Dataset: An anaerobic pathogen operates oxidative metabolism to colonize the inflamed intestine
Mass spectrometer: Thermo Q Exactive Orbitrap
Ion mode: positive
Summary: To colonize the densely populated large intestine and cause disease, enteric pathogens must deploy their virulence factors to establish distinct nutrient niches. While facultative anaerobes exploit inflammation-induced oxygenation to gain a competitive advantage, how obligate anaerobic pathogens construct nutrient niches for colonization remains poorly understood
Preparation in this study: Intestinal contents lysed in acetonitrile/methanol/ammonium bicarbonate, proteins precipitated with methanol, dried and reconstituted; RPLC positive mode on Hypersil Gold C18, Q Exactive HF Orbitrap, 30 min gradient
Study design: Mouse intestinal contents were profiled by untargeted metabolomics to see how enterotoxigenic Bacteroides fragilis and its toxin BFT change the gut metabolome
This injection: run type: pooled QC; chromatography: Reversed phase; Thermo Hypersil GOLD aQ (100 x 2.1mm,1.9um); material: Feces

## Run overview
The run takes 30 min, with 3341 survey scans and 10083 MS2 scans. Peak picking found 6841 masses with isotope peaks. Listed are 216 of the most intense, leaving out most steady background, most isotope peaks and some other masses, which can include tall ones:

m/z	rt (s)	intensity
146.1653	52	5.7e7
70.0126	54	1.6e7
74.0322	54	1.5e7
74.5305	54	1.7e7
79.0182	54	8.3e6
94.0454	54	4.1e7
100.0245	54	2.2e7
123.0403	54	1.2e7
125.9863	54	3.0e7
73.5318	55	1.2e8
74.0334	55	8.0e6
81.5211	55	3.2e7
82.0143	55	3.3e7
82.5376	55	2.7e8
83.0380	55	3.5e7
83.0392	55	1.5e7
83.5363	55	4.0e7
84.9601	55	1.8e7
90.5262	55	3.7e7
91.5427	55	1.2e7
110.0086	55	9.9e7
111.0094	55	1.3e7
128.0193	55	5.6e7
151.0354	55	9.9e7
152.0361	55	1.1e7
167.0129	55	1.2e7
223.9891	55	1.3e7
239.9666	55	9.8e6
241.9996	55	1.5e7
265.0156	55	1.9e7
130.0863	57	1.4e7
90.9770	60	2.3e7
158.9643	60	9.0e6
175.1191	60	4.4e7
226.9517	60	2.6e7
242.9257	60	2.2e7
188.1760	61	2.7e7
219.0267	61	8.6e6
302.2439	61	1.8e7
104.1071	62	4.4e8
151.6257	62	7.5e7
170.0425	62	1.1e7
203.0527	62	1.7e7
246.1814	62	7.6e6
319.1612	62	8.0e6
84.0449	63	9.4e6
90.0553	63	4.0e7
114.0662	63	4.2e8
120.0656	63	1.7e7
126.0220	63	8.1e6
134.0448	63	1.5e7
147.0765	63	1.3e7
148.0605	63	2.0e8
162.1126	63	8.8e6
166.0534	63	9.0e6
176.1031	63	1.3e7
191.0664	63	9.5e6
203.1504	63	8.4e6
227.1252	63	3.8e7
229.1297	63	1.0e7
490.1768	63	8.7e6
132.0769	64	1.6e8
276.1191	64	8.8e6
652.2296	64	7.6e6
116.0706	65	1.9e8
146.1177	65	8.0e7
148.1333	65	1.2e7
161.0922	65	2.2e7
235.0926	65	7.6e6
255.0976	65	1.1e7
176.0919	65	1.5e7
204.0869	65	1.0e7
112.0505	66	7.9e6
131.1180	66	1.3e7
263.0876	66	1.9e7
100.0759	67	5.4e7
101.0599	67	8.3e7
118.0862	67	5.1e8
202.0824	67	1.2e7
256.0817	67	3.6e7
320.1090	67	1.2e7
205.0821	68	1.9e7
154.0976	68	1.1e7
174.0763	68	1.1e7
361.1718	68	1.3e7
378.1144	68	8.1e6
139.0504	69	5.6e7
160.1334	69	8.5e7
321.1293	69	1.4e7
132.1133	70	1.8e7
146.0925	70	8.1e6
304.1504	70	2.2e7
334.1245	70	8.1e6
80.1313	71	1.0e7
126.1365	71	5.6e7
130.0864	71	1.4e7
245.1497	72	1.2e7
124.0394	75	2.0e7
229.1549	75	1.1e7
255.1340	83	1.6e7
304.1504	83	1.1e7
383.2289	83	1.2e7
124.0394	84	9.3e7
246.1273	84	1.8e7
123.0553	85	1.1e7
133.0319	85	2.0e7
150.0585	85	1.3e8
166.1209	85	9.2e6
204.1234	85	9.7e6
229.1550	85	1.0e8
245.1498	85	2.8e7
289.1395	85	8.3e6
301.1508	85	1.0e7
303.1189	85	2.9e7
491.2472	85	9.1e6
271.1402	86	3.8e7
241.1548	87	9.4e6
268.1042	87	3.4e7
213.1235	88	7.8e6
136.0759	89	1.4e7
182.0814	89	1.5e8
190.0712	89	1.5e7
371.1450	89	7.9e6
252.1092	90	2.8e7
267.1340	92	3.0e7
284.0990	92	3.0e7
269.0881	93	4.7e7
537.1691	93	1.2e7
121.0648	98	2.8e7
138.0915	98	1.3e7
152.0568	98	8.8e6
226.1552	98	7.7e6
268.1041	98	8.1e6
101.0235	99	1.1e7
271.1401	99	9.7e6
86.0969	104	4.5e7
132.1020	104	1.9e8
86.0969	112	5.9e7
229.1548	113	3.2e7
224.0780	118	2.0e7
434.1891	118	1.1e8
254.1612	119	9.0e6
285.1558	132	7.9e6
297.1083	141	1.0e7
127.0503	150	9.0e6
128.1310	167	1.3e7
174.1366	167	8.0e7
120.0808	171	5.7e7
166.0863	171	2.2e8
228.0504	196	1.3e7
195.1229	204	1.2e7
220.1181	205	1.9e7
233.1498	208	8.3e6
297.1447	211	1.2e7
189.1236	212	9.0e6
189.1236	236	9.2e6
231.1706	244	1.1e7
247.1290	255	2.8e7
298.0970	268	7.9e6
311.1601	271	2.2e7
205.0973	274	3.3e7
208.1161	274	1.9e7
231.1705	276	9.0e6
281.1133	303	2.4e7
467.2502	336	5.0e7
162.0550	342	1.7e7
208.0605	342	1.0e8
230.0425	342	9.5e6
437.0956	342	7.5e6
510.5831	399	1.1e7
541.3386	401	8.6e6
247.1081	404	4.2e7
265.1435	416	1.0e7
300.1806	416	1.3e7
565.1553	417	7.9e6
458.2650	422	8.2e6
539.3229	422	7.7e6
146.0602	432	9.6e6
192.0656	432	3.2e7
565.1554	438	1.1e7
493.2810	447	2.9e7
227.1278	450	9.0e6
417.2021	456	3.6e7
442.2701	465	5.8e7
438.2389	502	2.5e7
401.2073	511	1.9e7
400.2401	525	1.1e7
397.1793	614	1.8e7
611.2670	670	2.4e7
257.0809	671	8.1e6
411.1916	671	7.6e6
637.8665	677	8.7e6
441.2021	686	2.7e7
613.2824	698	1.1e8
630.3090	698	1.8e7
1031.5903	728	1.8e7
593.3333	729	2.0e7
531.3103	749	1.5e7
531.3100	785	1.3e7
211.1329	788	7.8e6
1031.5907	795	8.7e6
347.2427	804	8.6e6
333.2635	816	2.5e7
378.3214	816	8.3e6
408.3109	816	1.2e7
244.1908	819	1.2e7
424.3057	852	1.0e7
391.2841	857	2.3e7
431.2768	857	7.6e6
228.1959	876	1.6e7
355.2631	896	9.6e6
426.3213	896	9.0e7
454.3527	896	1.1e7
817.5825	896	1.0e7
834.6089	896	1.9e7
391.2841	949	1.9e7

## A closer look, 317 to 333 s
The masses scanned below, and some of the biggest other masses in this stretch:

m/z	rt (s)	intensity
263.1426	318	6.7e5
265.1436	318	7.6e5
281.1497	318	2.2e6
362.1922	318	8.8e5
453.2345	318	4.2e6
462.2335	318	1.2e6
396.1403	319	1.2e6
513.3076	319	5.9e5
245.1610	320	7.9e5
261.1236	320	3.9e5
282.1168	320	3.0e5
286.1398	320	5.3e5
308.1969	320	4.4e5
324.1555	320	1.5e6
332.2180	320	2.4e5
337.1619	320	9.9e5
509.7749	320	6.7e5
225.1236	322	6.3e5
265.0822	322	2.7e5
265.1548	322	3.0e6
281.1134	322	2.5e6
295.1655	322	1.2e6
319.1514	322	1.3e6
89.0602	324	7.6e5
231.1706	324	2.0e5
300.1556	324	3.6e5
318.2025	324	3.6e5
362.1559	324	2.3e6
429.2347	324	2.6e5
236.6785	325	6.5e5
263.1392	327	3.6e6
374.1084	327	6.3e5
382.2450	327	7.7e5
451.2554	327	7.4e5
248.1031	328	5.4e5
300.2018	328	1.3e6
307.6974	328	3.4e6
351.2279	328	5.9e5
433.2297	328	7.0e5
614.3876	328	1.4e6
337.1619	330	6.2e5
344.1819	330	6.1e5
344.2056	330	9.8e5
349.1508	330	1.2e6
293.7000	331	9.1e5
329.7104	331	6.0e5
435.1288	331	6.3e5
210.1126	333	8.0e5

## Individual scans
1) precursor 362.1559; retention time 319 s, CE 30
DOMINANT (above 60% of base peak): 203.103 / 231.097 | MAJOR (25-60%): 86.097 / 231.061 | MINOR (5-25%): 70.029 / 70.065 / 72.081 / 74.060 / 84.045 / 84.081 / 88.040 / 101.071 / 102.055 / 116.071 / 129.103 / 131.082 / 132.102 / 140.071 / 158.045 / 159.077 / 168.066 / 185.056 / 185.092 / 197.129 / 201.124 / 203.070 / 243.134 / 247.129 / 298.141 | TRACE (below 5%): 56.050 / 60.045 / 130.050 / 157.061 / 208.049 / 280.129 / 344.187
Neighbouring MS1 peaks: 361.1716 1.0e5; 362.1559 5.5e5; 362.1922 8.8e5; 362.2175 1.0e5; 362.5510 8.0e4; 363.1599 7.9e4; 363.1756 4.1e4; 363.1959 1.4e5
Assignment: Ion C14H24N3O8+, likely [M+H]+ of C14H23N3O8; structure open.
Structure candidates for C14H23N3O8 [M+H]+, most likely first:
Asp-Asp-Ile, CCC(C)C(NC(=O)C(CC(=O)O)NC(=O)C(N)CC(=O)O)C(=O)O: 5%
Asp-Asp-Leu, CC(C)CC(NC(=O)C(CC(=O)O)NC(=O)C(N)CC(=O)O)C(=O)O: 5%
other: 90%
Fragment ions:
60.045 C2H6NO+
70.029 C3H4NO+
70.065 C4H8N+
72.081 C4H10N+
74.060 C3H8NO+
84.045 C4H6NO+
84.081 C5H10N+
86.097 C5H12N+
88.040 C3H6NO2+
101.071 C4H9N2O+
102.055 C4H8NO2+
116.071 C5H10NO2+
129.103 C6H13N2O+
130.050 C5H8NO3+
131.082 C5H11N2O2+
132.102 C6H14NO2+
140.071 C7H10NO2+
158.045 C6H8NO4+
159.077 C6H11N2O3+
168.066 C8H10NO3+
185.056 C7H9N2O4+
185.092 C8H13N2O3+
197.129 C10H17N2O2+
201.124 C9H17N2O3+
203.070 C12H11O3+
203.103 C8H15N2O4+
231.061 C8H11N2O6+
231.097 C9H15N2O5+
243.134 C11H19N2O4+
247.129 C10H19N2O5+
298.141 C13H20N3O5+

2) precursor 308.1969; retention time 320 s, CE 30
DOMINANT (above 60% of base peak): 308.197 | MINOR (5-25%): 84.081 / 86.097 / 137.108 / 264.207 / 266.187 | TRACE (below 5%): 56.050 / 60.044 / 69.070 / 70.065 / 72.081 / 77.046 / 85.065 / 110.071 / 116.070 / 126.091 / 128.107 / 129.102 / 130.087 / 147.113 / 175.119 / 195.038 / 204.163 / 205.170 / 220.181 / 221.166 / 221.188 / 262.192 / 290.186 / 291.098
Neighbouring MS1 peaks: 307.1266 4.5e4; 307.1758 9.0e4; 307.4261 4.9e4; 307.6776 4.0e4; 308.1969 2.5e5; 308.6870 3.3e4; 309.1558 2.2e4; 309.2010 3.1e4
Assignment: Ion formula C16H26N3O3+; adduct and structure open.
Fragment ions:
56.050 C3H6N+
60.044 C2H6NO+
69.070 C5H9+
70.065 C4H8N+
72.081 C4H10N+
84.081 C5H10N+
85.065 C5H9O+
86.097 C5H12N+
110.071 C5H8N3+
116.070 C5H10NO2+
126.091 C7H12NO+
128.107 C7H14NO+
129.102 C6H13N2O+
130.087 C6H12NO2+
137.108 C8H13N2+
147.113 C6H15N2O2+
205.170 C13H21N2+
220.181 C13H22N3+
221.166 C13H21N2O+
262.192 C15H24N3O+
264.207 C15H26N3O+
266.187 C14H24N3O2+
290.186 C16H24N3O2+
308.197 precursor

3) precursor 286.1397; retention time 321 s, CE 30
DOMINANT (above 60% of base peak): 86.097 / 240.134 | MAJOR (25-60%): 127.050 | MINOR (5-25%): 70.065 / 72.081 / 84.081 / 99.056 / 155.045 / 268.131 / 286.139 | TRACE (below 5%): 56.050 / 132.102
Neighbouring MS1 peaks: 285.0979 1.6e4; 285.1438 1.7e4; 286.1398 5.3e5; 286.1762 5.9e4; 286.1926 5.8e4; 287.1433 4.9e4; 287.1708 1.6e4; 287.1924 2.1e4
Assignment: Ion formula probably C12H20N3O5+.
Fragment ions:
70.065 C4H8N+
72.081 C4H10N+
84.081 C5H10N+
86.097 C5H12N+
99.056 C4H7N2O+
127.050 C5H7N2O2+
132.102 C6H14NO2+
155.045 C6H7N2O3+
240.134 C11H18N3O3+
286.139 precursor

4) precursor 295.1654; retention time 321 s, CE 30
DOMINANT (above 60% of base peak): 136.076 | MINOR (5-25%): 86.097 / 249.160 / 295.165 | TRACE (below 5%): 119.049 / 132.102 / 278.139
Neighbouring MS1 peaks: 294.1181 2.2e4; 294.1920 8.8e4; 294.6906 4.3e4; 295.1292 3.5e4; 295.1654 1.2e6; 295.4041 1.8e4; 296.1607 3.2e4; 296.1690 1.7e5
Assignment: H-Tyr-Leu-OH, C15H22N2O4, [M+H]+, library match (level 2). SMILES CC(C)CC(NC(=O)C(N)Cc1ccc(O)cc1)C(=O)O Alternative with the same formula: H-Tyr-Ile-OH (CCC(C)C(NC(=O)C(N)Cc1ccc(O)cc1)C(=O)O). Belongs to Carboxylic acids and derivatives.
Fragment ions:
86.097 C5H12N+
119.049 C8H7O+
132.102 C6H14NO2+
136.076 C8H10NO+
249.160 C14H21N2O2+
278.139 C15H20NO4+
295.165 precursor

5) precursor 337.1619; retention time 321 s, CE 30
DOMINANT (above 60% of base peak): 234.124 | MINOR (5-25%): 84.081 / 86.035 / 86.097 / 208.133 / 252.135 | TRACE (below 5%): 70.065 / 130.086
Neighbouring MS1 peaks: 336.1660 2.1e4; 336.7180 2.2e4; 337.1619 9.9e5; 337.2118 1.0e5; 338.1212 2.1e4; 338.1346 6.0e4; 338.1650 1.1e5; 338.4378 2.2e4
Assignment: Ion formula probably C14H21N6O4+. Another ion of the same compound would help confirm this.
Fragment ions:
70.065 C4H8N+
84.081 C5H10N+
86.097 C5H12N+
234.124 C12H16N3O2+
252.135 C12H18N3O3+

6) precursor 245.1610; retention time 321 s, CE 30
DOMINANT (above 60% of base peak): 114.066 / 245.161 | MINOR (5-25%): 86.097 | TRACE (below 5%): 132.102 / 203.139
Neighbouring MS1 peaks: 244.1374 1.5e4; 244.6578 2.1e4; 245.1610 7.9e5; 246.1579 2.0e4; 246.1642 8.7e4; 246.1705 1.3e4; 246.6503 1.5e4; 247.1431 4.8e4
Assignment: Ion C10H21N4O3+, likely [M+H]+ of C10H20N4O3; structure open. Likely class: Carboxylic acids and derivatives.
Structure candidates for C10H20N4O3 [M+H]+, most likely first:
CCC(C)C(NC(=O)CN(C)C(=N)N)C(=O)O: 11%
CC(C)CC(NC(=O)CN(C)C(=N)N)C(=O)O: 10%
other: 79%
Fragment ions:
86.097 C5H12N+
114.066 C4H8N3O+
132.102 C6H14NO2+
245.161 precursor

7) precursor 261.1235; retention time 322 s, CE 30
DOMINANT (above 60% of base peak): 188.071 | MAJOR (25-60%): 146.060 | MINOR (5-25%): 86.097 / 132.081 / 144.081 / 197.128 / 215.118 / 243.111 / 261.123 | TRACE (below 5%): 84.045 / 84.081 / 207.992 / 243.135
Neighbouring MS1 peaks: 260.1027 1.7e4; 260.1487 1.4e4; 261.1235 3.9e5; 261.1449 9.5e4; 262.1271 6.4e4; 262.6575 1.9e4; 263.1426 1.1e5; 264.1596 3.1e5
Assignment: Ion formula C14H17N2O3+; adduct and structure open. Likely class: Indoles and derivatives.
Fragment ions:
84.045 C4H6NO+
86.097 C5H12N+
132.081 C9H10N+
144.081 C10H10N+
146.060 C9H8NO+
188.071 C11H10NO2+
215.118 C13H15N2O+
261.123 precursor

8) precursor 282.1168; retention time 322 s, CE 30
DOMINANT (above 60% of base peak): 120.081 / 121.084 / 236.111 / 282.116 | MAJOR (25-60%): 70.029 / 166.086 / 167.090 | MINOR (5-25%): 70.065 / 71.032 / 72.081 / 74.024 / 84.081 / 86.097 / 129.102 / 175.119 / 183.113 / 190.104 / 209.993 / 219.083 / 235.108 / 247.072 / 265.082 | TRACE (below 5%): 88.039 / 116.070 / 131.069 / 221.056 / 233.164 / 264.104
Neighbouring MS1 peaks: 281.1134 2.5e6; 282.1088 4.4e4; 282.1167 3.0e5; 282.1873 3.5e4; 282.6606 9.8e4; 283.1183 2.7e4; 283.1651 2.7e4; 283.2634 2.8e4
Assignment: Ion formula C13H17N2O5+; adduct and structure open. Likely class: Carboxylic acids and derivatives. The selected precursor is its M+1 isotope peak.

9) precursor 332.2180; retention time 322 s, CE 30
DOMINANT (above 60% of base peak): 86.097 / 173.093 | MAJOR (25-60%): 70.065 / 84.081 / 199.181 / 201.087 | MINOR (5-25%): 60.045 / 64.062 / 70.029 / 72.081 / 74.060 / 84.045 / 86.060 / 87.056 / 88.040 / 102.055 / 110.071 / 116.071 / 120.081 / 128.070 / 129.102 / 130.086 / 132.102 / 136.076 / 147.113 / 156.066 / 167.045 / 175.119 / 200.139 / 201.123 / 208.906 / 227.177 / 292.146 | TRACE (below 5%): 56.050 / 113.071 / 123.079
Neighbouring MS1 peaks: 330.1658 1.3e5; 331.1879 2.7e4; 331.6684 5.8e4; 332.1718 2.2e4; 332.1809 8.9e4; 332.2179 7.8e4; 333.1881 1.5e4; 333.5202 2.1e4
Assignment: Ion C15H30N3O5+, likely [M+H]+ of C15H29N3O5; structure open.
Fragment ions:
56.050 C3H6N+
60.045 C2H6NO+
70.029 C3H4NO+
70.065 C4H8N+
72.081 C4H10N+
74.060 C3H8NO+
84.045 C4H6NO+
84.081 C5H10N+
86.060 C4H8NO+
86.097 C5H12N+
87.056 C3H7N2O+
88.040 C3H6NO2+
102.055 C4H8NO2+
110.071 C5H8N3+
113.071 C5H9N2O+
116.071 C5H10NO2+
120.081 C8H10N+
128.070 C6H10NO2+
129.102 C6H13N2O+
130.086 C6H12NO2+
132.102 C6H14NO2+
136.076 C8H10NO+
147.113 C6H15N2O2+
156.066 C7H10NO3+
167.045 C7H7N2O3+
173.093 C7H13N2O3+
199.181 C11H23N2O+
200.139 C9H18N3O2+
201.087 C8H13N2O4+
201.123 C9H17N2O3+

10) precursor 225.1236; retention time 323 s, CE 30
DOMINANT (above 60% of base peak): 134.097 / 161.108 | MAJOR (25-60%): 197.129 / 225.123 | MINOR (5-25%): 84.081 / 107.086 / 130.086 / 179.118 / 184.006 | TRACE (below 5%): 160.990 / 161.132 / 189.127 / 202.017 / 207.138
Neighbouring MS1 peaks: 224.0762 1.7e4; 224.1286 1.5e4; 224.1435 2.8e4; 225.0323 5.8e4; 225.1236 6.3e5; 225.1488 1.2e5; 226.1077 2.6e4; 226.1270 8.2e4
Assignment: Ion formula C11H17N2O3+; adduct and structure open. Likely class: Carboxylic acids and derivatives.
Fragment ions:
84.081 C5H10N+
107.086 C8H11+
130.086 C6H12NO2+
134.097 C9H12N+
161.108 C10H13N2+
179.118 C10H15N2O+
197.129 C10H17N2O2+
225.123 precursor

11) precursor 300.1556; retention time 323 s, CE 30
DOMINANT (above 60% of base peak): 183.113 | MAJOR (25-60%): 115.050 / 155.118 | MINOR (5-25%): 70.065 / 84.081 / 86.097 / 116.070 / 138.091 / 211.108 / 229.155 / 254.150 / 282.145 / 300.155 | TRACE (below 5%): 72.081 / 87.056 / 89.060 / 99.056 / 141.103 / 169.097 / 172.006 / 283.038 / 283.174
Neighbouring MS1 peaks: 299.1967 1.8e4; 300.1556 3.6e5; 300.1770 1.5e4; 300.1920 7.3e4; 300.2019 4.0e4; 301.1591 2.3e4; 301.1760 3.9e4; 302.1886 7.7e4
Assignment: Ion formula C13H22N3O5+; adduct and structure open.
Fragment ions:
70.065 C4H8N+
72.081 C4H10N+
84.081 C5H10N+
86.097 C5H12N+
89.060 C4H9O2+
115.050 C4H7N2O2+
116.070 C5H10NO2+
138.091 C8H12NO+
141.103 C7H13N2O+
155.118 C8H15N2O+
183.113 C9H15N2O2+
211.108 C10H15N2O3+
229.155 C11H21N2O3+
254.150 C12H20N3O3+
282.145 C13H20N3O4+
300.155 precursor

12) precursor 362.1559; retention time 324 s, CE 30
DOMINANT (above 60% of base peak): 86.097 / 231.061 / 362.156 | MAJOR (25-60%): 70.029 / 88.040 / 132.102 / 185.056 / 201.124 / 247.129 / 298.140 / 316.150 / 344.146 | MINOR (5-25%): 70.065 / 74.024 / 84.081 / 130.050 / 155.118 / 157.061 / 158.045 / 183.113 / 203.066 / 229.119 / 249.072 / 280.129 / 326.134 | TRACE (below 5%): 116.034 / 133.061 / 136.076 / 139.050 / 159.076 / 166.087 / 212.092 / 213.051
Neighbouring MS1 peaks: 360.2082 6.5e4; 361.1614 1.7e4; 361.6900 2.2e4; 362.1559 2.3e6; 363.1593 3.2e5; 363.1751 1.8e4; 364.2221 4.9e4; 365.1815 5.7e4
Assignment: Ion C14H24N3O8+, likely [M+H]+ of C14H23N3O8; structure open.
Structure candidates for C14H23N3O8 [M+H]+, most likely first:
Asp-Asp-Ile, CCC(C)C(NC(=O)C(CC(=O)O)NC(=O)C(N)CC(=O)O)C(=O)O: 12%
Asp-Asp-Leu, CC(C)CC(NC(=O)C(CC(=O)O)NC(=O)C(N)CC(=O)O)C(=O)O: 11%
other: 77%
Fragment ions:
70.029 C3H4NO+
70.065 C4H8N+
74.024 C2H4NO2+
84.081 C5H10N+
86.097 C5H12N+
88.040 C3H6NO2+
130.050 C5H8NO3+
132.102 C6H14NO2+
136.076 C8H10NO+
155.118 C8H15N2O+
157.061 C6H9N2O3+
158.045 C6H8NO4+
159.076 C6H11N2O3+
183.113 C9H15N2O2+
185.056 C7H9N2O4+
201.124 C9H17N2O3+
203.066 C7H11N2O5+
213.051 C8H9N2O5+
229.119 C10H17N2O4+
231.061 C8H11N2O6+
247.129 C10H19N2O5+
249.072 C8H13N2O7+
280.129 C13H18N3O4+
298.140 C13H20N3O5+
316.150 C13H22N3O6+
326.134 C14H20N3O6+
344.146 C14H22N3O7+
362.156 precursor

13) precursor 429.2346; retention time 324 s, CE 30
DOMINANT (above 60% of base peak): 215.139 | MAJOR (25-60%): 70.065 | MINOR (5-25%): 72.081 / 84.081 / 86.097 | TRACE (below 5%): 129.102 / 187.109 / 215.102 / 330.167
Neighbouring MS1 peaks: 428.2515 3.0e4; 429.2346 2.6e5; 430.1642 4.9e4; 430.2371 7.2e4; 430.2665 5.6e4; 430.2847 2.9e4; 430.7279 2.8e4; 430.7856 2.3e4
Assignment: Ion C19H33N4O7+, likely [M+H]+ of C19H32N4O7; structure open. Likely class: Polypeptides.
Structure candidates for C19H32N4O7 [M+H]+, most likely first:
CC(C)C(N)C(=O)NC(CC(=O)O)C(=O)N1CCCC1C(=O)NC(C(=O)O)C(C)C (in silico): 22%
other: 78%
Fragment ions:
70.065 C4H8N+
72.081 C4H10N+
84.081 C5H10N+
86.097 C5H12N+
215.139 C10H19N2O3+
330.167 C14H24N3O6+

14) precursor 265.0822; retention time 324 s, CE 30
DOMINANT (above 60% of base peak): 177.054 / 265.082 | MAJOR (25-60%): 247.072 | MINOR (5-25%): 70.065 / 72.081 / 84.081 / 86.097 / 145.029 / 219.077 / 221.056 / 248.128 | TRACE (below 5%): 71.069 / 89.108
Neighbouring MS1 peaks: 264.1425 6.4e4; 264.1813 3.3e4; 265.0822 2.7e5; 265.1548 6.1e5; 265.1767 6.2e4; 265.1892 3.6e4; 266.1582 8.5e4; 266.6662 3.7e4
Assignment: Ion formula C12H13N2O5+; adduct and structure open.
Fragment ions:
70.065 C4H8N+
145.029 C9H5O2+
177.054 C10H9O3+
219.077 C11H11N2O3+
221.056 C10H9N2O4+
247.072 C12H11N2O4+
265.082 precursor

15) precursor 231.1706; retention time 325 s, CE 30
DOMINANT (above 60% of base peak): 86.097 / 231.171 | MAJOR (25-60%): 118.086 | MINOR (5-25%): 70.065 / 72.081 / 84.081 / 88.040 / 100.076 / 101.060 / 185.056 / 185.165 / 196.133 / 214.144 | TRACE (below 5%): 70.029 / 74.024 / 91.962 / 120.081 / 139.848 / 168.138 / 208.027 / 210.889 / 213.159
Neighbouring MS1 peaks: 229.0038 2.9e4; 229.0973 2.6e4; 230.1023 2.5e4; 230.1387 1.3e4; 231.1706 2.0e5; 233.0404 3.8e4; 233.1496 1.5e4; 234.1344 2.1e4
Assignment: Ion C11H23N2O3+, likely [M+H]+ of C11H22N2O3; structure open. Likely class: Carboxylic acids and derivatives.
Fragment ions:
70.029 C3H4NO+
70.065 C4H8N+
72.081 C4H10N+
74.024 C2H4NO2+
84.081 C5H10N+
86.097 C5H12N+
88.040 C3H6NO2+
100.076 C5H10NO+
101.060 C5H9O2+
118.086 C5H12NO2+
120.081 C8H10N+
185.165 C10H21N2O+
196.133 C11H18NO2+
213.159 C11H21N2O2+
214.144 C11H20NO3+
231.171 precursor

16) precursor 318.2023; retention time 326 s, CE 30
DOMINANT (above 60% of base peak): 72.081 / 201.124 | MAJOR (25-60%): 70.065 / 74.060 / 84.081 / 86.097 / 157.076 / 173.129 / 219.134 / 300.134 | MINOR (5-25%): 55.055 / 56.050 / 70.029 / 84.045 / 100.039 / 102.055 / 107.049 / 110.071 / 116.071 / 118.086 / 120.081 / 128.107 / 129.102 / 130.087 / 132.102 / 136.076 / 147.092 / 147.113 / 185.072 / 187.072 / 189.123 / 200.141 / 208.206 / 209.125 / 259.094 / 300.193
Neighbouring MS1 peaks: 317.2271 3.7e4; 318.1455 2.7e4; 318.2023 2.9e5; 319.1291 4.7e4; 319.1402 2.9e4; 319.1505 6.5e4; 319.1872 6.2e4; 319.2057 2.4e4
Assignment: Ion C14H28N3O5+, likely [M+H]+ of C14H27N3O5; structure open.
Structure candidates for C14H27N3O5 [M+H]+, most likely first:
Val-Thr-Val, CC(C)C(N)C(=O)NC(C(=O)NC(C(=O)O)C(C)C)C(C)O: 26%
other: 74%
Fragment ions:
55.055 C4H7+
56.050 C3H6N+
70.029 C3H4NO+
70.065 C4H8N+
72.081 C4H10N+
74.060 C3H8NO+
84.045 C4H6NO+
84.081 C5H10N+
86.097 C5H12N+
100.039 C4H6NO2+
102.055 C4H8NO2+
107.049 C7H7O+
110.071 C5H8N3+
116.071 C5H10NO2+
118.086 C5H12NO2+
120.081 C8H10N+
128.107 C7H14NO+
129.102 C6H13N2O+
130.087 C6H12NO2+
132.102 C6H14NO2+
136.076 C8H10NO+
147.092 C9H11N2+
147.113 C6H15N2O2+
157.076 C10H9N2+
173.129 C8H17N2O2+
187.072 C7H11N2O4+
189.123 C8H17N2O3+
201.124 C9H17N2O3+
219.134 C9H19N2O4+

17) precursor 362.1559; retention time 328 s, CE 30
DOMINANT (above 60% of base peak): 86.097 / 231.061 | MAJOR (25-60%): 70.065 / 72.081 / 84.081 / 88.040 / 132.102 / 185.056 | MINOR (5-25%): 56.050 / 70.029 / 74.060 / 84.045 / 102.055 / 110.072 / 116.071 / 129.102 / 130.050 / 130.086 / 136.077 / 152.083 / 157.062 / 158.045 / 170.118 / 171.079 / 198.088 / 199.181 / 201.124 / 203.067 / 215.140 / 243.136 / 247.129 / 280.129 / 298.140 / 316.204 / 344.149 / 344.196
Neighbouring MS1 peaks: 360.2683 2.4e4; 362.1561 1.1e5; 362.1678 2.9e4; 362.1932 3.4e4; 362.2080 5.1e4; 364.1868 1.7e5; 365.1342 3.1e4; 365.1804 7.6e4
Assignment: Ion C14H24N3O8+, likely [M+H]+ of C14H23N3O8; structure open.
Structure candidates for C14H23N3O8 [M+H]+, most likely first:
Asp-Asp-Ile, CCC(C)C(NC(=O)C(CC(=O)O)NC(=O)C(N)CC(=O)O)C(=O)O: 12%
Asp-Asp-Leu, CC(C)CC(NC(=O)C(CC(=O)O)NC(=O)C(N)CC(=O)O)C(=O)O: 11%
other: 77%
Fragment ions:
56.050 C3H6N+
70.029 C3H4NO+
70.065 C4H8N+
72.081 C4H10N+
74.060 C3H8NO+
84.045 C4H6NO+
84.081 C5H10N+
86.097 C5H12N+
88.040 C3H6NO2+
102.055 C4H8NO2+
110.072 C5H8N3+
116.071 C5H10NO2+
129.102 C6H13N2O+
130.050 C5H8NO3+
130.086 C6H12NO2+
132.102 C6H14NO2+
136.077 C8H10NO+
152.083 C7H10N3O+
157.062 C6H9N2O3+
158.045 C6H8NO4+
170.118 C9H16NO2+
185.056 C7H9N2O4+
198.088 C8H12N3O3+
199.181 C11H23N2O+
201.124 C9H17N2O3+
203.067 C7H11N2O5+
215.140 C10H19N2O3+
231.061 C8H11N2O6+
247.129 C10H19N2O5+
280.129 C13H18N3O4+
298.140 C13H20N3O5+

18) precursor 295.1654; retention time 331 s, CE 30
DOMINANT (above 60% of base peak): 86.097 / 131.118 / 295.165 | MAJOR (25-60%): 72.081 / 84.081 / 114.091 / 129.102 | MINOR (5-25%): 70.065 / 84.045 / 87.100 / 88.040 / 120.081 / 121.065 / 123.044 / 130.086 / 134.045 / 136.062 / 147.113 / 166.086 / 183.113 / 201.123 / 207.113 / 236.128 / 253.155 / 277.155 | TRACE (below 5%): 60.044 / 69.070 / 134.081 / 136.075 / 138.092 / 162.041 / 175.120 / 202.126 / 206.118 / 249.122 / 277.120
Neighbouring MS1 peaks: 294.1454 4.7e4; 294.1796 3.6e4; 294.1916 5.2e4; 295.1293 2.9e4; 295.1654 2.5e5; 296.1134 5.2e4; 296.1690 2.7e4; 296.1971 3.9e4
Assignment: Ion formula probably C15H23N2O4+.
Fragment ions:
60.044 C2H6NO+
69.070 C5H9+
70.065 C4H8N+
72.081 C4H10N+
84.045 C4H6NO+
84.081 C5H10N+
86.097 C5H12N+
88.040 C3H6NO2+
114.091 C6H12NO+
120.081 C8H10N+
121.065 C8H9O+
123.044 C7H7O2+
129.102 C6H13N2O+
130.086 C6H12NO2+
131.118 C6H15N2O+
134.045 C4H8NO4+
134.081 C5H12NO3+
138.092 C8H12NO+
147.113 C6H15N2O2+
166.086 C9H12NO2+
183.113 C9H15N2O2+
201.123 C9H17N2O3+
206.118 C12H16NO2+
207.113 C11H15N2O2+
236.128 C13H18NO3+
253.155 C13H21N2O3+
277.155 C15H21N2O3+
295.165 precursor

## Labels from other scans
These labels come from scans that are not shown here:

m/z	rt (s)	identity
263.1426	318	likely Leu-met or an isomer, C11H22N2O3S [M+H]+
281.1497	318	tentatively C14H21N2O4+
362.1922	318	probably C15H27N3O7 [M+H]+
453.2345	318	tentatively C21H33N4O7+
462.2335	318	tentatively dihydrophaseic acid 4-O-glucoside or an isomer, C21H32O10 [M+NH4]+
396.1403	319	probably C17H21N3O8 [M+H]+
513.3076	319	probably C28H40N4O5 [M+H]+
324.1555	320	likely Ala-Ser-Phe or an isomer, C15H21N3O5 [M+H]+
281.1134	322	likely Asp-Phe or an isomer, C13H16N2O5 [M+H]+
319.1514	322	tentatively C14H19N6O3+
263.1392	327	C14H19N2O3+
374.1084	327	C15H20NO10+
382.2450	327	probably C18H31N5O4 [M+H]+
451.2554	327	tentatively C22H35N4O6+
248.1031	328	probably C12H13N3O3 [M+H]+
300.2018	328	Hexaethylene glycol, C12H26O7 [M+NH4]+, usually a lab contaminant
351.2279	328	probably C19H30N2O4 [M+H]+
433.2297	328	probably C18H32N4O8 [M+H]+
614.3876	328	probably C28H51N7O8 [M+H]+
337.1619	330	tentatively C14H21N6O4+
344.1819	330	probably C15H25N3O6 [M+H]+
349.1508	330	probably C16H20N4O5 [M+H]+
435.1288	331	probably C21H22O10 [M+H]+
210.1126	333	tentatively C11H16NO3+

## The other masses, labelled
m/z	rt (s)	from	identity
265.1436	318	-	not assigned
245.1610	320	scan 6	probably C10H20N4O3 [M+H]+
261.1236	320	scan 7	C14H17N2O3+
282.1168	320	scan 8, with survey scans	probably an isotope peak of 281.1134
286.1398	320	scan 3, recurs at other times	tentatively C12H20N3O5+ (perhaps background, or a peak's tail)
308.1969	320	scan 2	C16H26N3O3+
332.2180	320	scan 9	probably C15H29N3O5 [M+H]+
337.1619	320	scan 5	tentatively C14H21N6O4+
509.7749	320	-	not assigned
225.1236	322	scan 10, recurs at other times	C11H17N2O3+ (perhaps background, or a peak's tail)
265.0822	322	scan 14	C12H13N2O5+
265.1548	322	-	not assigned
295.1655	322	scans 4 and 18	putatively H-Tyr-Leu-OH or an isomer, C15H22N2O4 [M+H]+
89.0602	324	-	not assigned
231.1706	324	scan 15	probably C11H22N2O3 [M+H]+
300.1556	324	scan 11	C13H22N3O5+
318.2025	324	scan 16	probably C14H27N3O5 [M+H]+
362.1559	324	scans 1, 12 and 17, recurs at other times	probably C14H23N3O8 [M+H]+ (perhaps background, or a peak's tail)
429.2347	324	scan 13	probably C19H32N4O7 [M+H]+
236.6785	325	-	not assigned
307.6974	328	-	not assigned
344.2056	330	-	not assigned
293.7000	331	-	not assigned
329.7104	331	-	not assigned